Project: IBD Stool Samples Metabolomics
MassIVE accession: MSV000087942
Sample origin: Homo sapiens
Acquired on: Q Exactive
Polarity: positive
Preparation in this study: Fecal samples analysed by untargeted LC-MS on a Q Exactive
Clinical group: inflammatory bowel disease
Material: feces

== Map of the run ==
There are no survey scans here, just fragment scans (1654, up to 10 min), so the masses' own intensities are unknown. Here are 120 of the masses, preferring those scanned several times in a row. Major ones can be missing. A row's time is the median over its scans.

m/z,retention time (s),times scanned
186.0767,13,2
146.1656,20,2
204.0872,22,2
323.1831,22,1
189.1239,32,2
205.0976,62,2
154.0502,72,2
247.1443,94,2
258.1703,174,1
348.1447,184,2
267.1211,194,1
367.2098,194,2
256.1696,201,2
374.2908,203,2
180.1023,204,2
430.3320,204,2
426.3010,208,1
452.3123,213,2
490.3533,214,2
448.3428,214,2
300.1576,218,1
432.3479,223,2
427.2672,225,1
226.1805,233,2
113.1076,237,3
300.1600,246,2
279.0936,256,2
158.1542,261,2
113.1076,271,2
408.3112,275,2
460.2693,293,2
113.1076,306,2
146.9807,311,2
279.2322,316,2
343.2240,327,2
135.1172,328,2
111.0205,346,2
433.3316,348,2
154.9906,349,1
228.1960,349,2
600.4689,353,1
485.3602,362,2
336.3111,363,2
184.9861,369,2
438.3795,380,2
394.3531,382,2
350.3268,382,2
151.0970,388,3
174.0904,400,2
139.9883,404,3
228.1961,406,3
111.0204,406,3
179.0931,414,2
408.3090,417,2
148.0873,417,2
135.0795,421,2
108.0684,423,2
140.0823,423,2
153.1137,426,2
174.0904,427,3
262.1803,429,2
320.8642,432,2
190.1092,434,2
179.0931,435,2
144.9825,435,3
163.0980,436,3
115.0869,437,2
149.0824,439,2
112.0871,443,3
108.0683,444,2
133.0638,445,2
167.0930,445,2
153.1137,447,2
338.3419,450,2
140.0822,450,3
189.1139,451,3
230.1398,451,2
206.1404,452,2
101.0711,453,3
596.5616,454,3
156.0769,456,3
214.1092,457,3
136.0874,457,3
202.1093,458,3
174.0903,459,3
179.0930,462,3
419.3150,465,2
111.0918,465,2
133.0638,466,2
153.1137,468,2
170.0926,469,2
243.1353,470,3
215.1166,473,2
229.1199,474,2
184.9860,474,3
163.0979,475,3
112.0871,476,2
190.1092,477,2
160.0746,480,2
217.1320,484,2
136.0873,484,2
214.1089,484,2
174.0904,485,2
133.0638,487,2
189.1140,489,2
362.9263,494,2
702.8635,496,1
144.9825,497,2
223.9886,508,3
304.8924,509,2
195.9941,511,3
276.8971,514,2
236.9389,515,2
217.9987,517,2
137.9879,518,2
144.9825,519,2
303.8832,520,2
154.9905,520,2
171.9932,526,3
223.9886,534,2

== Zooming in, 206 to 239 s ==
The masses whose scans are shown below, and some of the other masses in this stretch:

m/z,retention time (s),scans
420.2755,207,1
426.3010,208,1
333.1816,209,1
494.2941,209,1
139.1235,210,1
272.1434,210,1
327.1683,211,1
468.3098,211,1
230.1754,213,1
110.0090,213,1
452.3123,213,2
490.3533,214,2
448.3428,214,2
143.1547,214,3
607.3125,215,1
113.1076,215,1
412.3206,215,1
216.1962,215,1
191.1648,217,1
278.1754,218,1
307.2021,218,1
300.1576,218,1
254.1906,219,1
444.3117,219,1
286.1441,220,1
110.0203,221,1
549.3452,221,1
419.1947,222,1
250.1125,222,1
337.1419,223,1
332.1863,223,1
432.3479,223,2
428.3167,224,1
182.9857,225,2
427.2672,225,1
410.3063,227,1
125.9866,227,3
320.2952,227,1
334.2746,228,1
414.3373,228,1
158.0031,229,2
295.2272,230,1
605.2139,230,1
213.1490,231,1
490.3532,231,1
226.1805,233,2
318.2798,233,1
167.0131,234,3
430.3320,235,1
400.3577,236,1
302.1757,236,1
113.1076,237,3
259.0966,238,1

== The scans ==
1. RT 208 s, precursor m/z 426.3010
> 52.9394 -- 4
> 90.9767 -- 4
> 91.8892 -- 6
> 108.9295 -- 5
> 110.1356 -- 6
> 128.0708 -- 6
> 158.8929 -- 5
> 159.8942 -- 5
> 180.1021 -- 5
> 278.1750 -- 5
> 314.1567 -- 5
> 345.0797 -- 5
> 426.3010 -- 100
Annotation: Ion formula probably C27H40NO3+.

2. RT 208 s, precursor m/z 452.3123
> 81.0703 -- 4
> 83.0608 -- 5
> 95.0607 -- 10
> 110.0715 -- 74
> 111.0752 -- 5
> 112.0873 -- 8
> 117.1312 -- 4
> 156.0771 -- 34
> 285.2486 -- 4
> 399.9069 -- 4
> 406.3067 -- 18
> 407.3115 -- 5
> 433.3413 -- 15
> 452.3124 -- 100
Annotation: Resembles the [M+H]+ spectrum of FA 18:2 amide of histidine (m/z 418.3064); the precursor differs by +H2O2. That gives C24H41N3O5 ([M+H]+). Probably two hydroxyls across a double bond; the site is not known. Treat the relationship as a lead only.
Assigned peaks:
452.3124: C24H42N3O5+ (precursor)
406.3067: C23H40N3O3+ loss of CH2O2
156.0771: C6H10N3O2+
112.0873: C5H10N3+
110.0715: C5H8N3+
95.0607: C5H7N2+
83.0608: C4H7N2+
81.0703: C6H9+

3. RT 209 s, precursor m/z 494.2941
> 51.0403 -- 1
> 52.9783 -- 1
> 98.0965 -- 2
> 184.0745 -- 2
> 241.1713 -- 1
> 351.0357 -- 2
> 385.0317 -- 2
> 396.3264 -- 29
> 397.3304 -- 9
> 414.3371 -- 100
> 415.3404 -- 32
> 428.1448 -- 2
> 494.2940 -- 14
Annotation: C27H44NO5S+; most likely C27H43NO5S as [M+H]+. No structure assigned. (p = 0.81).
Assigned peaks:
494.2940: C27H44NO5S+ (precursor)
414.3371: C27H44NO2+ loss of SO3
396.3264: C27H42NO+ loss of H2O4S

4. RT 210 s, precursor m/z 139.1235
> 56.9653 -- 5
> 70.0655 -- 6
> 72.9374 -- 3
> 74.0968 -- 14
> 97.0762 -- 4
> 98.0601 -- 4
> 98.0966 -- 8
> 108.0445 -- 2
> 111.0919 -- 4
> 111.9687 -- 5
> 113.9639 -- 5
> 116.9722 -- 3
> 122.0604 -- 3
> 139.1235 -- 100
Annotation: Ion formula probably C8H15N2+. The call may need more than this one scan.

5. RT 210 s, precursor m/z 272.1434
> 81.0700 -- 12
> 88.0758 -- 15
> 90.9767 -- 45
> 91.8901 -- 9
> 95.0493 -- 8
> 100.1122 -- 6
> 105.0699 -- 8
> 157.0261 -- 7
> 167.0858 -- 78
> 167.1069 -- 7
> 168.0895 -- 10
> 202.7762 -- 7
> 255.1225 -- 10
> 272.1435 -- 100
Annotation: Low-mass fragments fit 105.0699 C8H9+, 100.1122 C6H14N+, 95.0493 C6H7O+, 88.0758 C4H10NO+, 81.0700 C6H9+.

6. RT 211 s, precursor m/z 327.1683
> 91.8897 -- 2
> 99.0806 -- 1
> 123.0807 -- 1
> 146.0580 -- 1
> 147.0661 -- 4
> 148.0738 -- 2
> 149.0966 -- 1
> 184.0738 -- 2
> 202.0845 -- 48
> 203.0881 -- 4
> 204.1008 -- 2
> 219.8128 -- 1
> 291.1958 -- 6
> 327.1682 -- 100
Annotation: C17H24N2NaO3+; most likely C17H24N2O3 as [M+Na]+. No structure assigned. This scan alone may not settle the call. (p = 0.74).
Assigned peaks:
327.1682: C17H24N2NaO3+ (precursor)
202.0845: C10H13NNaO2+

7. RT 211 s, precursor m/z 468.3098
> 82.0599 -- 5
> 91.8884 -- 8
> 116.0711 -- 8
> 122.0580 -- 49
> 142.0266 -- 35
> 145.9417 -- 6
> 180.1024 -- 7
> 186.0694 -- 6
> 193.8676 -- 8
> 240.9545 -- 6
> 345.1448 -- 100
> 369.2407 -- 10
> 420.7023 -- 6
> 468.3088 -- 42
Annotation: Composition C27H43NNaO4+; not identified further. This ion alone may not settle the call.

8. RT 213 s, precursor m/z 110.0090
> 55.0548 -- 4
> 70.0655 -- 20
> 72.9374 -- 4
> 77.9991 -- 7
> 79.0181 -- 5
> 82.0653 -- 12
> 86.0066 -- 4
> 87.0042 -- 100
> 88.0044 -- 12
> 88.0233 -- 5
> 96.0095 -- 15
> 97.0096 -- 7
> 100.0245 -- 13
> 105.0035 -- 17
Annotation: Likely magnesium adduct ion: MgC3H4NO2+. (p = 0.94)

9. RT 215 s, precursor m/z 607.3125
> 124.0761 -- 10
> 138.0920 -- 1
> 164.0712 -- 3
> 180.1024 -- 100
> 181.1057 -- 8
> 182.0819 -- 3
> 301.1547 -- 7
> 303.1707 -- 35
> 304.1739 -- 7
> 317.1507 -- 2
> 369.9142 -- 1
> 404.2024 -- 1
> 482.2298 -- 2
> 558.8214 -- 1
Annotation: Ion formula probably C33H43N4O7+. (p = 0.82). Likely class: Tetrapyrroles and derivatives.
Assigned peaks:
303.1707: C17H23N2O3+
301.1547: C17H21N2O3+
180.1024: C10H14NO2+
124.0761: C7H10NO+

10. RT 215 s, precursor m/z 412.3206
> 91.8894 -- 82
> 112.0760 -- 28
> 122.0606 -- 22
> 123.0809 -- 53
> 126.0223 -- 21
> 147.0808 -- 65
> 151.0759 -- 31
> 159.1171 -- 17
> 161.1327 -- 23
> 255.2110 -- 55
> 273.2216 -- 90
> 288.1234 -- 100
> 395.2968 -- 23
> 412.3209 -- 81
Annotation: Ion formula probably C27H42NO2+. This scan alone may not settle the call. (p = 0.81).
Assigned peaks:
412.3209: C27H42NO2+ (precursor)
273.2216: C19H29O+
255.2110: C19H27+
161.1327: C12H17+
159.1171: C12H15+
151.0759: C9H11O2+
147.0808: C10H11O+
123.0809: C8H11O+
122.0606: C7H8NO+
112.0760: C6H10NO+

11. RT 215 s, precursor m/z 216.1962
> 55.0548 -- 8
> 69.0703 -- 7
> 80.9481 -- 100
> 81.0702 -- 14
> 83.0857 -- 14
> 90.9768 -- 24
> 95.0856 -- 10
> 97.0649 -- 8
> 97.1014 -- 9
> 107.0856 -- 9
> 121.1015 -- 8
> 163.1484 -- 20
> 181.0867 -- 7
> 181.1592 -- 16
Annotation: Composition C12H26NO2+; not identified further. Much of the strong signal is not assigned to this ion.

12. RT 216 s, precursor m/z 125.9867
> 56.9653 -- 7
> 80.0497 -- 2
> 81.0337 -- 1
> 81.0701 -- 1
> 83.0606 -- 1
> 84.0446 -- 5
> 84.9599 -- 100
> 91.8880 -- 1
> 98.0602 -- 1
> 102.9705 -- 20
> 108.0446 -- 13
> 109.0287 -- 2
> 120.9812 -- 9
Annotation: Likely calcium adduct ion: CaC3H4NO2+. (p = 0.65)

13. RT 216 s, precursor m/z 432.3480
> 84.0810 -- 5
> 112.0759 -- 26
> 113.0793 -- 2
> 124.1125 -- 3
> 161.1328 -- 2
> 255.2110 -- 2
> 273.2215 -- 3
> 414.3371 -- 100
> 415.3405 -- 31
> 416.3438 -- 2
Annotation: Tentatively CC1CNC2C(C)C3C(CC4C5CCC6CC(O)CCC6(C)C5CCC43C)OC2(O)C1 or a related isomer (C27H45NO3, [M+H]+). (p = 0.51). Likely class: Steroids and steroid derivatives.
Assigned peaks:
414.3371: C27H44NO2+ loss of H2O
112.0759: C6H10NO+
84.0810: C5H10N+
Chance of each structure for C27H45NO3 [M+H]+:
0.35 CC1CNC2C(C)C3C(CC4C5CCC6CC(O)CCC6(C)C5CCC43C)OC2(O)C1
0.06 CC1CNC2(CC1O)OC1CC3C4CCC5CC(O)CCC5(C)C4CCC3(C)C1C2C
0.03 Peimine, CC1CCC2N(C1)CC1C3CC4C(CC(O)C5CC(O)CCC54C)C3CCC1C2(C)O
0.56 something else

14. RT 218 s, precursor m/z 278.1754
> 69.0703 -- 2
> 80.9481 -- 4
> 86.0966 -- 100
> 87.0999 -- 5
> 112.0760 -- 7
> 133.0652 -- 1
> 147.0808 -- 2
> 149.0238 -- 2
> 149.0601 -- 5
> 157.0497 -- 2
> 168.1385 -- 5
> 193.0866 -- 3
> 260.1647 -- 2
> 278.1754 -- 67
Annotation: [M+H]+ of C16H23NO3, probably O=C(CCCCc1ccc(O)c(O)c1)N1CCCCC1. (p = 0.80).
Assigned peaks:
278.1754: C16H24NO3+ (precursor)
168.1385: C10H18NO+
149.0601: C9H9O2+
112.0760: C6H10NO+
86.0966: C5H12N+
Chance of each structure for C16H23NO3 [M+H]+:
0.80 O=C(CCCCc1ccc(O)c(O)c1)N1CCCCC1
0.20 something else

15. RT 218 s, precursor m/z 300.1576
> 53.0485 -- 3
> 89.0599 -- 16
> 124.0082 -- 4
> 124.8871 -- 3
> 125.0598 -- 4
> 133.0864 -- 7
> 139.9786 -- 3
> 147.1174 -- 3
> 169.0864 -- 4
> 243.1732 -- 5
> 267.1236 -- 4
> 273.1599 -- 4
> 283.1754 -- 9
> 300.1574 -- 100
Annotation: Appears at about the same time as scan 14, and the two masses fit one molecule, C16H23NO3, as [M+H]+ there and [M+Na]+ here. [M+Na]+ of C16H23NO3, probably O=C(CCCCc1ccc(O)c(O)c1)N1CCCCC1. (p = 0.75). Likely class: Piperidines. This ion alone may not settle the call.
Assigned peaks:
300.1574: C16H23NNaO3+ (precursor)
169.0864: C9H13O3+
147.1174: C11H15+
125.0598: C7H9O2+

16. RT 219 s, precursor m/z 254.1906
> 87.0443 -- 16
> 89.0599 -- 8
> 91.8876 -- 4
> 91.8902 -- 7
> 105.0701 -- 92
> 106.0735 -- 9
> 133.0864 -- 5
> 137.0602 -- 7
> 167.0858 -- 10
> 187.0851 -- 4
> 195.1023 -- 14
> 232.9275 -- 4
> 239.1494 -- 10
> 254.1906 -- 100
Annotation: Ion formula probably C18H24N+. (p = 0.86).
Assigned peaks:
254.1906: C18H24N+ (precursor)
167.0858: C13H11+ loss of C5H13N
105.0701: C8H9+

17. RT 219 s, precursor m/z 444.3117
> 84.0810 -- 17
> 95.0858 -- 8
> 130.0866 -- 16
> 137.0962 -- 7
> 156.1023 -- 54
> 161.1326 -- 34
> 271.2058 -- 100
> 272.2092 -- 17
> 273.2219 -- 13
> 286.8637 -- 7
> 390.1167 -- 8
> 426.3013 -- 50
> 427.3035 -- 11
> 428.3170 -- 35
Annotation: Composition C27H42NO4+; not identified further. (p = 0.95). Likely class: Steroids and steroid derivatives.
Assigned peaks:
426.3013: C27H40NO3+ loss of H2O
273.2219: C19H29O+
271.2058: C19H27O+
161.1326: C12H17+
156.1023: C8H14NO2+
137.0962: C9H13O+
130.0866: C6H12NO2+
95.0858: C7H11+
84.0810: C5H10N+

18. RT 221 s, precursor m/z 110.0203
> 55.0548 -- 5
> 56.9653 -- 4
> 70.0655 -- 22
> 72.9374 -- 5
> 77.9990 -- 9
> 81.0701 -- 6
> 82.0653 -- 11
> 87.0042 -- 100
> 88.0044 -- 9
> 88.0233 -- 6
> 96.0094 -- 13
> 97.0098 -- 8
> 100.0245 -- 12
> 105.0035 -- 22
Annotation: Likely inorganic or metal-containing ion. (p = 0.91)

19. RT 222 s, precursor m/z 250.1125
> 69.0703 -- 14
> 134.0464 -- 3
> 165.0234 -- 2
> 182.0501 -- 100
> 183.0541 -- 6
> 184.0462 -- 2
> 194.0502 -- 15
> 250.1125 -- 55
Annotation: [M+H]+ of C11H15N5S; best candidate, uncertain: N-(3-methylbut-2-enyl)-2-methylsulfanyl-7H-purin-6-amine, CSc1nc(NCC=C(C)C)c2[nH]cnc2n1. (p = 0.62).
Assigned peaks:
250.1125: C11H16N5S+ (precursor)
194.0502: C7H8N5S+ loss of C4H8
182.0501: C6H8N5S+ loss of C5H8
69.0703: C5H9+
Chance of each structure for C11H15N5S [M+H]+:
0.62 N-(3-methylbut-2-enyl)-2-methylsulfanyl-7H-purin-6-amine, CSc1nc(NCC=C(C)C)c2[nH]cnc2n1
0.38 something else

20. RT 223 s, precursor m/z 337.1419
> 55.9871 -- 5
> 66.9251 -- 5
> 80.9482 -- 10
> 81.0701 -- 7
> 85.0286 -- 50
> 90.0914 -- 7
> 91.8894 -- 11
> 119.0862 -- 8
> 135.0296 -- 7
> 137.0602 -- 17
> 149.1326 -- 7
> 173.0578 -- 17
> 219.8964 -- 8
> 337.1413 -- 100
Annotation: Ion formula probably C19H22NaO4+. This scan alone may not settle the call. (p = 0.73).
Assigned peaks:
337.1413: C19H22NaO4+ (precursor)
173.0578: C9H10NaO2+
149.1326: C11H17+
137.0602: C8H9O2+
119.0862: C9H11+
85.0286: C4H5O2+
81.0701: C6H9+

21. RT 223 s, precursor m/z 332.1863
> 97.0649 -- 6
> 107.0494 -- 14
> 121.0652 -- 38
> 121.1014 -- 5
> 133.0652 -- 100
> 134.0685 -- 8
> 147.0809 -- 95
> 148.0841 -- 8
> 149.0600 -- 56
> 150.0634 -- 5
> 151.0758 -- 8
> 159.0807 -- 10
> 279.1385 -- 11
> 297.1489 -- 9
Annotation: C19H26NO4+; most likely C19H22O4 as [M+NH4]+. No structure assigned. (p = 1.00).
Assigned peaks:
297.1489: C19H21O3+ loss of H2O + NH3
279.1385: C19H19O2+ loss of 2 H2O + NH3
159.0807: C11H11O+
151.0758: C9H11O2+
149.0600: C9H9O2+
147.0809: C10H11O+
133.0652: C9H9O+
121.1014: C9H13+
121.0652: C8H9O+
107.0494: C7H7O+
97.0649: C6H9O+

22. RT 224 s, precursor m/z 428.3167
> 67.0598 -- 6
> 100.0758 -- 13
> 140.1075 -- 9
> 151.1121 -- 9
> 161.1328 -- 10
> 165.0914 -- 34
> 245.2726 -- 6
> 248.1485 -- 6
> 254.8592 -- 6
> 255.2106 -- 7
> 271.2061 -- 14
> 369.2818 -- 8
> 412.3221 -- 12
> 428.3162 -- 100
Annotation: Ion formula probably C27H42NO3+. (p = 0.80).
Assigned peaks:
428.3162: C27H42NO3+ (precursor)
271.2061: C19H27O+
255.2106: C19H27+
165.0914: C10H13O2+
161.1328: C12H17+
151.1121: C10H15O+
140.1075: C8H14NO+
100.0758: C5H10NO+
Chance of each structure for C27H41NO3 [M+H]+:
0.11 CC1CN=C(C(=O)C(C)C2CCC3C4CC(=O)C5CC(O)CCC5(C)C4CCC23C)C1
0.89 something else

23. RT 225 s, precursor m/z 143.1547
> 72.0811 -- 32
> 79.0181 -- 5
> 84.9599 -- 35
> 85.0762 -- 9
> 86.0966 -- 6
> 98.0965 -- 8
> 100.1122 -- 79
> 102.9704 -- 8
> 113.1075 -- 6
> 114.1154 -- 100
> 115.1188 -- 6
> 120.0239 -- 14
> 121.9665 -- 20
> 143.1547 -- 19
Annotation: C8H19N2+; most likely C8H18N2 as [M+H]+. No structure assigned. (p = 0.74).
Assigned peaks:
143.1547: C8H19N2+ (precursor)
113.1075: C6H13N2+ loss of C2H6
100.1122: C6H14N+ loss of C2H5N
98.0965: C6H12N+ loss of C2H7N
86.0966: C5H12N+ loss of C3H7N
85.0762: C4H9N2+ loss of C4H10
72.0811: C4H10N+ loss of C4H9N

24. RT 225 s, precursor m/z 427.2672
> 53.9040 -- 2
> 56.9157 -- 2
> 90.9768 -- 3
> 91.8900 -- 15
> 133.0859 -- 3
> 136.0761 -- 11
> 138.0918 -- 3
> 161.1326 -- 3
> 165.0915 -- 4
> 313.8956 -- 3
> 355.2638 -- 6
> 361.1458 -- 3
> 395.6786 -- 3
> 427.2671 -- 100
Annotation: Composition C21H40NaO7+; not identified further. This ion alone may not settle the call.

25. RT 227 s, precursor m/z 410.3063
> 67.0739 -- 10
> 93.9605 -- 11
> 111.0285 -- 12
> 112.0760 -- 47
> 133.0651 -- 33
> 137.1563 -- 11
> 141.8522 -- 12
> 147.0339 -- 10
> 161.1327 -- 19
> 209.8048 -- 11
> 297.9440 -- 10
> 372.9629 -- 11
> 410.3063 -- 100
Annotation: Ion formula probably C27H40NO2+. (p = 0.70).
Assigned peaks:
410.3063: C27H40NO2+ (precursor)
161.1327: C12H17+
133.0651: C9H9O+
112.0760: C6H10NO+

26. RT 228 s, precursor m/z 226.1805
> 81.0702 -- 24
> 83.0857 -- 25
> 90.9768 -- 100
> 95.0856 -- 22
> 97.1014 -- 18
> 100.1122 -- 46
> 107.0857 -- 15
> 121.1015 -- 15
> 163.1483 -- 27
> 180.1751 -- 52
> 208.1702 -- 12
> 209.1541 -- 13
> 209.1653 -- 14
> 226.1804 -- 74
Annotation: Ion formula probably C13H24NO2+. (p = 0.88).
Assigned peaks:
226.1804: C13H24NO2+ (precursor)
209.1541: C13H21O2+ loss of NH3
208.1702: C13H22NO+ loss of H2O
180.1751: C12H22N+ loss of CH2O2
163.1483: C12H19+ loss of CH5NO2
121.1015: C9H13+
107.0857: C8H11+
100.1122: C6H14N+
97.1014: C7H13+
95.0856: C7H11+
83.0857: C6H11+
81.0702: C6H9+

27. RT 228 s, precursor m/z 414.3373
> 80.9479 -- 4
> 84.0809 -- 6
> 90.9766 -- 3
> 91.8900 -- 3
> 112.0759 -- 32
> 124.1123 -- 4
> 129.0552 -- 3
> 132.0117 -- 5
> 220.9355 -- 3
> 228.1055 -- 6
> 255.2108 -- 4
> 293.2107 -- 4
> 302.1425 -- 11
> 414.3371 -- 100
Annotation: Ion formula probably C27H44NO2+. (p = 0.89).
Assigned peaks:
414.3371: C27H44NO2+ (precursor)
255.2108: C19H27+
124.1123: C8H14N+
112.0759: C6H10NO+
84.0809: C5H10N+
Chance of each structure for C27H43NO2 [M+H]+:
0.13 CC(C)CCCC(C)C1CCC2C3CC(=O)C4=CC(=NO)CCC4(C)C3CCC12C
0.08 CC(CN1CCCC(=O)C1)C1CCC2C3CC=C4CC(O)CCC4(C)C3CCC12C
0.07 CC(C)CCCC(C)C1CCC2C3CC(=O)C4=CNC(=O)CCC4(C)C3CCC12C
0.05 CC(CN1CCC(=O)CC1)C1CCC2C3CC=C4CC(O)CCC4(C)C3CCC12C
0.67 something else

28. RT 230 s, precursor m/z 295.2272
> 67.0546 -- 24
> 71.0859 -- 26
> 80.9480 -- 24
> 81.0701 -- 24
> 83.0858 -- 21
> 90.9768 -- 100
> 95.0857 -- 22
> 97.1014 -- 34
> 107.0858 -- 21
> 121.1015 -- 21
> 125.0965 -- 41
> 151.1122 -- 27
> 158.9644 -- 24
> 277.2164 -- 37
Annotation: Composition C18H31O3+; not identified further. (p = 1.00).
Assigned peaks:
277.2164: C18H29O2+ loss of H2O
151.1122: C10H15O+
125.0965: C8H13O+
121.1015: C9H13+
107.0858: C8H11+
97.1014: C7H13+
95.0857: C7H11+
83.0858: C6H11+
81.0701: C6H9+
71.0859: C5H11+
67.0546: C5H7+

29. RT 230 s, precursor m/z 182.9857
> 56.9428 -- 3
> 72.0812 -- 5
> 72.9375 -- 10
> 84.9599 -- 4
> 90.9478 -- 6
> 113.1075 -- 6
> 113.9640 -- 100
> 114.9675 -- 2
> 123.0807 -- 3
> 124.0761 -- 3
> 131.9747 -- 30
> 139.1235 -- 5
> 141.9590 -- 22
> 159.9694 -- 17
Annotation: Likely inorganic or metal-containing ion. (p = 0.80)

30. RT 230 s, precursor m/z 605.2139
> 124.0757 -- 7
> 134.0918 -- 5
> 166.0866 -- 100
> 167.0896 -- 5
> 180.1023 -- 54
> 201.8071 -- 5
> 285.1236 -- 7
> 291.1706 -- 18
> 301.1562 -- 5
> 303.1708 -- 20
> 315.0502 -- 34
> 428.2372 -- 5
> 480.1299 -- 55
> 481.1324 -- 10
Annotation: Ion formula probably C32H33N2O10+. (p = 0.53).
Assigned peaks:
480.1299: C25H22NO9+
315.0502: C16H11O7+
303.1708: C17H23N2O3+
301.1562: C17H21N2O3+
291.1706: C16H23N2O3+
285.1236: C16H17N2O3+
180.1023: C10H14NO2+
166.0866: C9H12NO2+
124.0757: C7H10NO+

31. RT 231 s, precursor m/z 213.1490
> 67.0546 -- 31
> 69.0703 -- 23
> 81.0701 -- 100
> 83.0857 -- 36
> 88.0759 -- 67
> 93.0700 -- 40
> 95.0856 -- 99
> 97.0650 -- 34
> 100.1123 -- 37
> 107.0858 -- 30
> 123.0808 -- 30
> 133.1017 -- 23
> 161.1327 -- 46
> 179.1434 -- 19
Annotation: C12H21O3+; most likely C12H20O3 as [M+H]+. No structure assigned. (p = 0.79).
Assigned peaks:
133.1017: C10H13+
123.0808: C8H11O+ loss of C4H10O2
107.0858: C8H11+
97.0650: C6H9O+
95.0856: C7H11+
93.0700: C7H9+
83.0857: C6H11+
81.0701: C6H9+
69.0703: C5H9+
67.0546: C5H7+

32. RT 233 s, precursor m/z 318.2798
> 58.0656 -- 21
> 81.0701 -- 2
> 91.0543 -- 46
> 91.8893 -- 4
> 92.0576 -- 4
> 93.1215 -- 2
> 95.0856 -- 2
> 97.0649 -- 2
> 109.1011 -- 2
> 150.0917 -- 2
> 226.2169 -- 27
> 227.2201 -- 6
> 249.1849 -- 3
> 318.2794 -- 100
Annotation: C21H36NO+; most likely C21H36NO as [M]+. No structure assigned. (p = 0.92).
Assigned peaks:
318.2794: C21H36NO+ (precursor)
226.2169: C14H28NO+ loss of C7H8
150.0917: C9H12NO+
97.0649: C6H9O+
95.0856: C7H11+
91.0543: C7H7+
58.0656: C3H8N+
Chance of each structure for C21H36NO [M]+:
0.23 CC(=O)CCCCCCCCCC[N+](C)(C)Cc1ccccc1 (in silico)
0.77 something else

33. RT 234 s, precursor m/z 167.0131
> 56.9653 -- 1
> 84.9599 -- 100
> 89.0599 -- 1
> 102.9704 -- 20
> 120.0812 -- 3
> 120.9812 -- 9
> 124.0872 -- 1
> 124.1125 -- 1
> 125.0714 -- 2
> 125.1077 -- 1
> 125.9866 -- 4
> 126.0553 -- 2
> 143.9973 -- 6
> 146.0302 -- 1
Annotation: Likely inorganic or metal-containing ion. (p = 0.80)

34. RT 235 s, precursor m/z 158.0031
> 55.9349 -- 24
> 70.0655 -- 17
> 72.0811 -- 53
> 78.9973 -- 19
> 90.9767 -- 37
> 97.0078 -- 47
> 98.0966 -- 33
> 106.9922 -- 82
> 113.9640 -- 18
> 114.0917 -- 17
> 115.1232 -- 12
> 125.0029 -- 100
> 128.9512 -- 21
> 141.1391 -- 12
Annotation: No annotation.

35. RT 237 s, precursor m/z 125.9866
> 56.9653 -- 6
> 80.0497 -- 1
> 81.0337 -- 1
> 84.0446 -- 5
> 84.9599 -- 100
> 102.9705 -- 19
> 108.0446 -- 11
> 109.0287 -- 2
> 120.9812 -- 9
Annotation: Likely calcium adduct ion: CaC3H4NO2+. (p = 0.65)

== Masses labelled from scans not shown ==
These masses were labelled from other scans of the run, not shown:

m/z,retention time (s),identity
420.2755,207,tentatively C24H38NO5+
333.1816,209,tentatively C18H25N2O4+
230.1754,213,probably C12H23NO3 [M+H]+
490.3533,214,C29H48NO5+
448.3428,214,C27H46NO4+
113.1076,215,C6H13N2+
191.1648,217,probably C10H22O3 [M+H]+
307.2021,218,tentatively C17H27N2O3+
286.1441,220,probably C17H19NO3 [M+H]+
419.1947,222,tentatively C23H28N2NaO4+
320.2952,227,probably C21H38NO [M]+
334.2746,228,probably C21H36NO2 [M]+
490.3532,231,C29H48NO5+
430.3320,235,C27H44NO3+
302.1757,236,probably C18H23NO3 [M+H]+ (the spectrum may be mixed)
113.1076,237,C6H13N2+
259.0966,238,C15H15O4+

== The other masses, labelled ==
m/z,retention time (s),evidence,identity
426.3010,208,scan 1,tentatively C27H40NO3+
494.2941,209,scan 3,probably C27H43NO5S [M+H]+
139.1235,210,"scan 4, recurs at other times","tentatively C8H15N2+ (perhaps background, or a peak's tail)"
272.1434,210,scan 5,unassigned
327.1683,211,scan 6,probably C17H24N2O3 [M+Na]+
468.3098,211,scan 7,probably C27H43NNaO4+
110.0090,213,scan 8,probably a magnesium adduct ion
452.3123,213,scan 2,probably C24H41N3O5 [M+H]+
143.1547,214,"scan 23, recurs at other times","probably C8H18N2 [M+H]+ (perhaps background, or a peak's tail)"
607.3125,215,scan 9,tentatively C33H43N4O7+
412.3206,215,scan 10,tentatively C27H42NO2+
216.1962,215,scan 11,probably C12H26NO2+ (the spectrum may be mixed)
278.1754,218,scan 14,"likely O=C(CCCCc1ccc(O)c(O)c1)N1CCCCC1, C16H23NO3 [M+H]+"
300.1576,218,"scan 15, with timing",probably [M+Na]+ of the molecule that gives 278.1754 (likely O=C(CCCCc1ccc(O)c(O)c1)N1CCCCC1)
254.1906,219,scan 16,tentatively C18H24N+
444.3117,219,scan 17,C27H42NO4+
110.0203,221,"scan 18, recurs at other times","probably an inorganic or metal-containing ion (perhaps background, or a peak's tail)"
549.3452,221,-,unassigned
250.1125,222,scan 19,"tentatively N-(3-methylbut-2-enyl)-2-methylsulfanyl-7H-purin-6-amine, C11H15N5S [M+H]+"
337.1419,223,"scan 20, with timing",probably [M+Na]+ of the molecule that gives 332.1863 (C19H22O4)
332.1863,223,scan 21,probably C19H22O4 [M+NH4]+
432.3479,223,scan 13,"tentatively CC1CNC2C(C)C3C(CC4C5CCC6CC(O)CCC6(C)C5CCC43C)OC2(O)C1 or an isomer, C27H45NO3 [M+H]+"
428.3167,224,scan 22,tentatively C27H42NO3+
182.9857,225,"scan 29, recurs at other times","probably an inorganic or metal-containing ion (perhaps background, or a peak's tail)"
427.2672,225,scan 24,probably C21H40NaO7+
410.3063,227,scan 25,tentatively C27H40NO2+
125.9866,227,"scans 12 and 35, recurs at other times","probably a calcium adduct ion (perhaps background, or a peak's tail)"
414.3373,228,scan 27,tentatively C27H44NO2+
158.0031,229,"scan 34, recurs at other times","unassigned (perhaps background, or a peak's tail)"
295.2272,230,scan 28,C18H31O3+
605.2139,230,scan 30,tentatively C32H33N2O10+
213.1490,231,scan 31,probably C12H20O3 [M+H]+
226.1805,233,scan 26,tentatively C13H24NO2+
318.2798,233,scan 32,probably C21H36NO [M]+
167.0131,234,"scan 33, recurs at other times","probably an inorganic or metal-containing ion (perhaps background, or a peak's tail)"
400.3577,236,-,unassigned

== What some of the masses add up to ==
- At 218 s, 2 masses probably come from one molecule, likely O=C(CCCCc1ccc(O)c(O)c1)N1CCCCC1 (C16H23NO3): 278.1754 [M+H]+ and 300.1576 [M+Na]+.
- At 223 s, 2 masses probably come from one molecule, C19H22O4: 332.1863 [M+NH4]+ and 337.1419 [M+Na]+.